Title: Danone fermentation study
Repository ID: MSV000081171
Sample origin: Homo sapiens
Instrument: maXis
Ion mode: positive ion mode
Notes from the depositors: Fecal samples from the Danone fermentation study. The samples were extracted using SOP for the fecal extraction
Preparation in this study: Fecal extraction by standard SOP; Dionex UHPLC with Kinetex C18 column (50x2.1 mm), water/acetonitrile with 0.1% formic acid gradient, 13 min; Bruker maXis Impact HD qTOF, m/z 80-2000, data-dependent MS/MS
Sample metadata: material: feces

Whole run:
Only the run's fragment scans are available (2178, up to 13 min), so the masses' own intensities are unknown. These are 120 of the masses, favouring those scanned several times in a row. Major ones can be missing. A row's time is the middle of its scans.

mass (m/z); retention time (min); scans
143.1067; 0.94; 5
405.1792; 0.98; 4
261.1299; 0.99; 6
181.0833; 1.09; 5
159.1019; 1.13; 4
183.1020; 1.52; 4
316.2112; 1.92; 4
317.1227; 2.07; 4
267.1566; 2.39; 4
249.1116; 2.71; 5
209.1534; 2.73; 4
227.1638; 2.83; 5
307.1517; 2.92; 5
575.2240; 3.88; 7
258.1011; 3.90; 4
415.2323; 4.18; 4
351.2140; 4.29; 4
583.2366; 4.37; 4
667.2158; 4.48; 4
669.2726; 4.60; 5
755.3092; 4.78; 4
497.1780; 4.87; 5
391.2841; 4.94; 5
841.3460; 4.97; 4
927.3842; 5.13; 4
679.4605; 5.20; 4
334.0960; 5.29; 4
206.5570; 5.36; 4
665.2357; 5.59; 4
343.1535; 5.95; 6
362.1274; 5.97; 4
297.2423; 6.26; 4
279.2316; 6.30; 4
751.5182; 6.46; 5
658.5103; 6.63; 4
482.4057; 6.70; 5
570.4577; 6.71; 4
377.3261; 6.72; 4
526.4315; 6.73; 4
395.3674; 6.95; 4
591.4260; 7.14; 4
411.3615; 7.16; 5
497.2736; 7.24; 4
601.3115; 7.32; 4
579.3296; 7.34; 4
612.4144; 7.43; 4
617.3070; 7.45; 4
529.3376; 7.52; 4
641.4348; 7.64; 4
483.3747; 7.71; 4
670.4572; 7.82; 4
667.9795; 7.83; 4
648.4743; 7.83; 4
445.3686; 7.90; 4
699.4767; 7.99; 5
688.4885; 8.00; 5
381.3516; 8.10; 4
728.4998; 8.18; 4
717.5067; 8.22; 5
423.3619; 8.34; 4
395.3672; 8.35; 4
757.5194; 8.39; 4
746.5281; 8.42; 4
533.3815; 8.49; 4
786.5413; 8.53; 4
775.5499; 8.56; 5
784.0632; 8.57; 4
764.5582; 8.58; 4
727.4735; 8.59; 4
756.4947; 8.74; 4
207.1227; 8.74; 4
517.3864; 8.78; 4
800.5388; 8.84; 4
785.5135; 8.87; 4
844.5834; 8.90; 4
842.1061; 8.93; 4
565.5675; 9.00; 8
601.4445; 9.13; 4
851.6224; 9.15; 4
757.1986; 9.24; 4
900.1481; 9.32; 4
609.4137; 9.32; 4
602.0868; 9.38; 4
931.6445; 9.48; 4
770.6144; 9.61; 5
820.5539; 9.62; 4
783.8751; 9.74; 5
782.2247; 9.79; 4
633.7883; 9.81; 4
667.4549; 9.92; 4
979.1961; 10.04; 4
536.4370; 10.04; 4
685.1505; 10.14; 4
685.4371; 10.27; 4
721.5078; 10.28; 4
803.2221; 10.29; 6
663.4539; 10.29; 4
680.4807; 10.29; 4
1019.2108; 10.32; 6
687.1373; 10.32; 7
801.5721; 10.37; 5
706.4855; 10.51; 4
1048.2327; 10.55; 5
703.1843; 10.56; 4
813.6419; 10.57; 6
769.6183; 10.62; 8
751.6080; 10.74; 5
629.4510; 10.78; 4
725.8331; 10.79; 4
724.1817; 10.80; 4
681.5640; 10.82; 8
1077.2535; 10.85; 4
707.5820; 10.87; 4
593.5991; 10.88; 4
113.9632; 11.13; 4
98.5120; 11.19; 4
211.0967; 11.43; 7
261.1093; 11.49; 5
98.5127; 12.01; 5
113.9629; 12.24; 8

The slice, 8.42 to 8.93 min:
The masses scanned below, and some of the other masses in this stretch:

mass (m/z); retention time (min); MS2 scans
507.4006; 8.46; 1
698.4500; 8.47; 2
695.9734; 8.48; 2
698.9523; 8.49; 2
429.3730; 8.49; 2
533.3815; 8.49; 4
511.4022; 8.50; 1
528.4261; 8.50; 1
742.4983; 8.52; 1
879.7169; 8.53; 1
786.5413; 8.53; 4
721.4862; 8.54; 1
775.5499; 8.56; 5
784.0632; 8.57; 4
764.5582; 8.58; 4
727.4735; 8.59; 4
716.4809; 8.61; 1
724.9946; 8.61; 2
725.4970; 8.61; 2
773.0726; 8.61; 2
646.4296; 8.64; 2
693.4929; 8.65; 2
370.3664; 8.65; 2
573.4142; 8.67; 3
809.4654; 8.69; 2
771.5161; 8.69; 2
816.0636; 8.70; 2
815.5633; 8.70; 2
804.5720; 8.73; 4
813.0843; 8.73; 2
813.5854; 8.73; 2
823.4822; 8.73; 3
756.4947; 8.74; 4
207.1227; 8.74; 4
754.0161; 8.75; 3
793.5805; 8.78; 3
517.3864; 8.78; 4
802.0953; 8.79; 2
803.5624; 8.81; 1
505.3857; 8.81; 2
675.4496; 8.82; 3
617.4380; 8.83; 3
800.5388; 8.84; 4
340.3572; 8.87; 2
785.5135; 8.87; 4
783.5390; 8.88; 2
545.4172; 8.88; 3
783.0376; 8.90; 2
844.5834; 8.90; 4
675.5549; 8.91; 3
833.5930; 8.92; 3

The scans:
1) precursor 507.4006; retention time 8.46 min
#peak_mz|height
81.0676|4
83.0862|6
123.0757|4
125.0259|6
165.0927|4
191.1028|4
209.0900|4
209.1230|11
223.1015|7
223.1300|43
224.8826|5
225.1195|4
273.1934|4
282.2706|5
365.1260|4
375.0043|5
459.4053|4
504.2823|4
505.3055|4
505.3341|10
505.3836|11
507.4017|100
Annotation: Tentative composition C29H56NaO5+. A better scan would help confirm this.

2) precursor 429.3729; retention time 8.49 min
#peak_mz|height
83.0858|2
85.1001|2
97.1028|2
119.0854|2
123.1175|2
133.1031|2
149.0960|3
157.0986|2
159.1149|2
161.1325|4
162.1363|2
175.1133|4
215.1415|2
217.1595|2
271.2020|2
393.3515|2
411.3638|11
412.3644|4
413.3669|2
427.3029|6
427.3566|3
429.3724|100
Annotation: Composition C29H49O2+; not identified further.

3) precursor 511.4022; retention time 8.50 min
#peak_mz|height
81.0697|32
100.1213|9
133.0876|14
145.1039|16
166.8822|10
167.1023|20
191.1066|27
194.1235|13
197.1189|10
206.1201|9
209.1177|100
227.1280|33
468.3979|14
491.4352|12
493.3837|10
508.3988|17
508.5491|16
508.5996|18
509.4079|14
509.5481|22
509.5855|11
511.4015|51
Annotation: Mass differences fit HNCO to 468.3979. Fragments with one fitting formula: 81.0697 C6H9+.

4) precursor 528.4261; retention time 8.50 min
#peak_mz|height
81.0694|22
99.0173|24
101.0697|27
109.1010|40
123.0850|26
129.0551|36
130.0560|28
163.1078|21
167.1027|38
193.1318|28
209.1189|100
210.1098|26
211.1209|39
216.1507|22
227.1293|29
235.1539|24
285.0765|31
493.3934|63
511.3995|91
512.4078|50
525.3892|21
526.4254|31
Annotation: Tentative composition C30H58NO6+.

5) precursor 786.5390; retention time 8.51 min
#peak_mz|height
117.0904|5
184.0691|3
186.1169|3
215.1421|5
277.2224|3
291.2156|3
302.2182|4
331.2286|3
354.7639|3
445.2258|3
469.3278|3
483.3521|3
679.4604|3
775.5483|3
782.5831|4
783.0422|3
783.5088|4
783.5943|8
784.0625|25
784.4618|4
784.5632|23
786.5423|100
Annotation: Tentative composition C46H77NO7P+. A better scan would help confirm this.

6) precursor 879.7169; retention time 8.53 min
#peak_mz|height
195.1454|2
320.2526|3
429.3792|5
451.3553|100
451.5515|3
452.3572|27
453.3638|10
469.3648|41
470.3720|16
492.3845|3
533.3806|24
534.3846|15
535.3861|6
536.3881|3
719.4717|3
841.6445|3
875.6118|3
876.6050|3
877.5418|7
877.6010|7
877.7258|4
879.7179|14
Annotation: Tentative composition C58H96NaO4+. Confidence 0.88. Likely class: Steroids and steroid derivatives.
Peak assignments: 470.3720: C29H51NaO3+• | 879.7179: C58H96NaO4+ (precursor)

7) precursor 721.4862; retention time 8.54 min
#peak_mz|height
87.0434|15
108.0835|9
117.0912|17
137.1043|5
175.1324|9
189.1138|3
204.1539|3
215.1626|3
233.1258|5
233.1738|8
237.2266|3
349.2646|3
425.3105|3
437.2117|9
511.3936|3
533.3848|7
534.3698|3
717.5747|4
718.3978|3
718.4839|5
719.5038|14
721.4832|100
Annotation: Tentative composition C39H70NaO10+.
Peak assignments: 87.0434: C4H7O2+ | 117.0912: C6H13O2+ | 175.1324: C9H19O3+ | 215.1626: C12H23O3+ | 233.1738: C12H25O4+ | 425.3105: C21H45O8+ | 437.2117: C21H34NaO8+ | 511.3936: C28H56NaO6+ | 533.3848: C32H53O6+ | 721.4832: C39H70NaO10+ (precursor)

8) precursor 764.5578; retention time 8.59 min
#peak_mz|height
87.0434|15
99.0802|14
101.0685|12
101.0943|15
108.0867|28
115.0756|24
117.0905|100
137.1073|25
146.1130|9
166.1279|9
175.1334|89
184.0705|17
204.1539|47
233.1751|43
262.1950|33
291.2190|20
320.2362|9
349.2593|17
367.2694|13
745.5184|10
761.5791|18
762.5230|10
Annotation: A weak lead: PC 36:4, C44H80NO8P, [M+H-H2O]+. A better scan would help confirm this. Confidence 0.68.
Peak assignments: 87.0434: C4H7O2+ | 99.0802: C6H11O+ | 115.0756: C6H11O2+ | 117.0905: C6H13O2+ | 175.1334: C9H19O3+ | 233.1751: C12H25O4+ | 291.2190: C18H29NO2+•

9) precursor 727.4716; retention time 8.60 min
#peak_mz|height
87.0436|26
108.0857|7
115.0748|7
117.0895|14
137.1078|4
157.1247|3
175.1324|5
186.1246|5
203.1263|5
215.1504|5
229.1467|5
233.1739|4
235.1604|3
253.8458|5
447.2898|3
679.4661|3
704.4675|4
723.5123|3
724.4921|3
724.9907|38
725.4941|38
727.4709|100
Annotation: Fragments with one fitting formula: 137.1078 C8H13N2+, 87.0436 C4H7O2+.

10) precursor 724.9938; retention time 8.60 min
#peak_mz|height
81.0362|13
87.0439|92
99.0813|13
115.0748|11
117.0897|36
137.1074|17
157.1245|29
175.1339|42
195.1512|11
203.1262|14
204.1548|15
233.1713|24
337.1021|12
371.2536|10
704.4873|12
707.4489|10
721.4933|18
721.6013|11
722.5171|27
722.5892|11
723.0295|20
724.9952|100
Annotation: Fragments with one fitting formula: 137.1074 C8H13N2+, 87.0439 C4H7O2+.

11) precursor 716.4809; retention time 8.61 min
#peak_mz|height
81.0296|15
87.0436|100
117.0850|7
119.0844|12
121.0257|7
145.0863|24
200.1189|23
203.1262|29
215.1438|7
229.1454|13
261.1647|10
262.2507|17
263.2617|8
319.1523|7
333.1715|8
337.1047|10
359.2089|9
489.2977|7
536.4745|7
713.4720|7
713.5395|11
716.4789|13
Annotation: Fragments with one fitting formula: 145.0863 C7H13O3+, 87.0436 C4H7O2+.

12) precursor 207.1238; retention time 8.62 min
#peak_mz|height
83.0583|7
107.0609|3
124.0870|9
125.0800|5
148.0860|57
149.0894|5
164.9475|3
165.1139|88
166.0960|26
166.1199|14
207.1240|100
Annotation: Ion C10H15N4O+, likely [M+H]+ of C10H14N4O; structure open. Confidence 0.80.
Peak assignments: 124.0870: C6H10N3+ loss of C4H5NO | 148.0860: C8H10N3+ loss of C2H5NO | 165.1139: C8H13N4+ loss of C2H2O | 207.1240: C10H15N4O+ (precursor)

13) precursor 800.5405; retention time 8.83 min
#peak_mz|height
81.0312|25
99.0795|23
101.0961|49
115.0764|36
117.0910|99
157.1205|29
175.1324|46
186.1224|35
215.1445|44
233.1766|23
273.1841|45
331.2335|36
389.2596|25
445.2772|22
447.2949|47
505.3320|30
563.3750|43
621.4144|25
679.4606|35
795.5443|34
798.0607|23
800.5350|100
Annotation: Fragments with one fitting formula: 117.0910 C6H13O2+, 101.0961 C6H13O+.

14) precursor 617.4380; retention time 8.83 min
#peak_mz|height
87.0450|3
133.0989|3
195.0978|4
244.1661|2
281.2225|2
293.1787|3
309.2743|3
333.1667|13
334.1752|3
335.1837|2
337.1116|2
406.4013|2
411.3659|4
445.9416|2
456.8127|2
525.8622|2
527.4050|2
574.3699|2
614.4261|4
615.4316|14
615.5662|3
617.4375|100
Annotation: Tentative composition C35H62NaO7+.

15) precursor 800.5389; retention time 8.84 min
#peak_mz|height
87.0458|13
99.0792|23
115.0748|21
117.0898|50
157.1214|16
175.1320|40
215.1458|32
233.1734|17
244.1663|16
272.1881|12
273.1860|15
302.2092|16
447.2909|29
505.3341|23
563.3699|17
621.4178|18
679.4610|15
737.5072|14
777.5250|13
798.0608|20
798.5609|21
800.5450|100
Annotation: Tentative composition C43H79NO10P+. A better scan would help confirm this.

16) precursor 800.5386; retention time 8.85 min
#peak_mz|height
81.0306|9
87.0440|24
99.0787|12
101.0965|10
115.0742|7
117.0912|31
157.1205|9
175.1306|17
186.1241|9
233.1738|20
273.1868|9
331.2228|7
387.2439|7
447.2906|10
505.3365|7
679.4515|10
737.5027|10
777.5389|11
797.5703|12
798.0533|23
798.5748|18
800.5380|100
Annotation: Tentative composition C43H79NO10P+. A better scan would help confirm this.

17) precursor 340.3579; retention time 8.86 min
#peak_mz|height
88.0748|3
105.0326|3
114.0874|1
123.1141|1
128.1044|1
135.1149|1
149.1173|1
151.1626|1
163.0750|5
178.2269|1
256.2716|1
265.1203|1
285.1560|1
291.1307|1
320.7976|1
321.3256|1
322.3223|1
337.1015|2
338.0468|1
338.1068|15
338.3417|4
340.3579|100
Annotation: Fragments with one fitting formula: 88.0748 C4H10NO+.

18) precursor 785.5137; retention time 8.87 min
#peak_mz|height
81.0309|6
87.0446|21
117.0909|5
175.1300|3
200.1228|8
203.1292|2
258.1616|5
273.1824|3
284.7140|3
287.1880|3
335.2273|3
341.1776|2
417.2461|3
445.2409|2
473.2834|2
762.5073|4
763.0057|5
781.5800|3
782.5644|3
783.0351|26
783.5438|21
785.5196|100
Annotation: Fragments with one fitting formula: 87.0446 C4H7O2+.

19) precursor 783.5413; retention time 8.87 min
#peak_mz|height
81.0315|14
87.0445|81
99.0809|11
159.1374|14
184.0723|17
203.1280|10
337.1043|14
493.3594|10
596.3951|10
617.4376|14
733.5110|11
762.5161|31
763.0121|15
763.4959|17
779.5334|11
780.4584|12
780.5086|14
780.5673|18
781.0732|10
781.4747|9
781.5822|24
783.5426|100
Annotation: Fragments with one fitting formula: 99.0809 C6H11O+, 87.0445 C4H7O2+.

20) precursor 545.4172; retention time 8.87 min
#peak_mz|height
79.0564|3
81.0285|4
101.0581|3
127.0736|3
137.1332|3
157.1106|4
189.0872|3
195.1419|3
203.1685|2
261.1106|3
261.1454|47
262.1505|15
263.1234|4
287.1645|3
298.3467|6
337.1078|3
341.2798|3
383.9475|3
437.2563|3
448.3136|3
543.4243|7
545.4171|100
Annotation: Tentative composition C34H57O5+. A better scan would help confirm this.

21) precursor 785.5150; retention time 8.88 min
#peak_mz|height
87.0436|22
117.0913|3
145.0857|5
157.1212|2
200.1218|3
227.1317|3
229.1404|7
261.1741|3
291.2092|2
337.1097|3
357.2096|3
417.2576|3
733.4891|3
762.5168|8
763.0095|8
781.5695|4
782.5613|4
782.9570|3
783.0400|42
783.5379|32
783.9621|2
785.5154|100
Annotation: Fragments with one fitting formula: 117.0913 C6H13O2+, 87.0436 C4H7O2+.

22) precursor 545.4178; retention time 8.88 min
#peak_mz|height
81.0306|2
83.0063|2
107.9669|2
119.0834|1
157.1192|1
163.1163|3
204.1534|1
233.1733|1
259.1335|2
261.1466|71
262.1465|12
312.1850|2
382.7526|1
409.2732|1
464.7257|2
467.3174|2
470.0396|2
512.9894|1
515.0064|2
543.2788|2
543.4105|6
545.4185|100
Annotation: Tentative composition C32H58NaO5+. Confidence 0.73.
Peak assignments: 261.1466: C14H22NaO3+ | 545.4185: C32H58NaO5+ (precursor)

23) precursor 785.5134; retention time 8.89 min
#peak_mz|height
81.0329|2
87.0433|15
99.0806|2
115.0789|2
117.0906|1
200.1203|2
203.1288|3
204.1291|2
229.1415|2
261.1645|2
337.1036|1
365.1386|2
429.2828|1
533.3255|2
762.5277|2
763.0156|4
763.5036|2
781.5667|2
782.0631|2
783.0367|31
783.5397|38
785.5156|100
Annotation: Fragments with one fitting formula: 99.0806 C6H11O+, 87.0433 C4H7O2+.

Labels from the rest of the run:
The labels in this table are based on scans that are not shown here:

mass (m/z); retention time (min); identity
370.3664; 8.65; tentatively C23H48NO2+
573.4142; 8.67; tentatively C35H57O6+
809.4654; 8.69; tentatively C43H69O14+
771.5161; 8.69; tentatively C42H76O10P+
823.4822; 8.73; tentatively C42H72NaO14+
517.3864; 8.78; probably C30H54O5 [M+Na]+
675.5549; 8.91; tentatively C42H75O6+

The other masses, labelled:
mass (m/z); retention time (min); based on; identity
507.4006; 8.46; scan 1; tentatively C29H56NaO5+
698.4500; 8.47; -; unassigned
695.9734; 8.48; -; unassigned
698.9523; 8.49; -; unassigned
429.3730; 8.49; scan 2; probably C29H49O2+
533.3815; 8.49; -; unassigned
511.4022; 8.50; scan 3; unassigned
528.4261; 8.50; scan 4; tentatively C30H58NO6+
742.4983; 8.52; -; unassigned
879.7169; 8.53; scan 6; tentatively C58H96NaO4+
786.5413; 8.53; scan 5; tentatively C46H77NO7P+
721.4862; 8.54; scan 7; tentatively C39H70NaO10+
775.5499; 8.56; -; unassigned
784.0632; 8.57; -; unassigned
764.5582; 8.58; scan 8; tentatively PC 36:4, C44H80NO8P [M+H-H2O]+
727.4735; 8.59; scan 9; unassigned
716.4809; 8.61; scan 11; unassigned
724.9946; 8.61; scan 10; unassigned
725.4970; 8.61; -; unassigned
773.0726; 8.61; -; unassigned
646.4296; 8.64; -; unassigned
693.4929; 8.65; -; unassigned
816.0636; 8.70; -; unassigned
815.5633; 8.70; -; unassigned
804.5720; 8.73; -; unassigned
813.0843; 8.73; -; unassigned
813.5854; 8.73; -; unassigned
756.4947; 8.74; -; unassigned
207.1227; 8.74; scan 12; probably C10H14N4O [M+H]+
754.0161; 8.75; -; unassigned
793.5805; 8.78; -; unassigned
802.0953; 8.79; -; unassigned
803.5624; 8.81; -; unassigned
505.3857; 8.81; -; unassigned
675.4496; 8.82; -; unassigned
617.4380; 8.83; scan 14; tentatively C35H62NaO7+
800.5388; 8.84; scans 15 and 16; tentatively C43H79NO10P+
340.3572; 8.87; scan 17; unassigned
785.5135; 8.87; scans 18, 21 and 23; unassigned
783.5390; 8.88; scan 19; unassigned
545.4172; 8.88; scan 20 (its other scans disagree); tentatively C34H57O5+
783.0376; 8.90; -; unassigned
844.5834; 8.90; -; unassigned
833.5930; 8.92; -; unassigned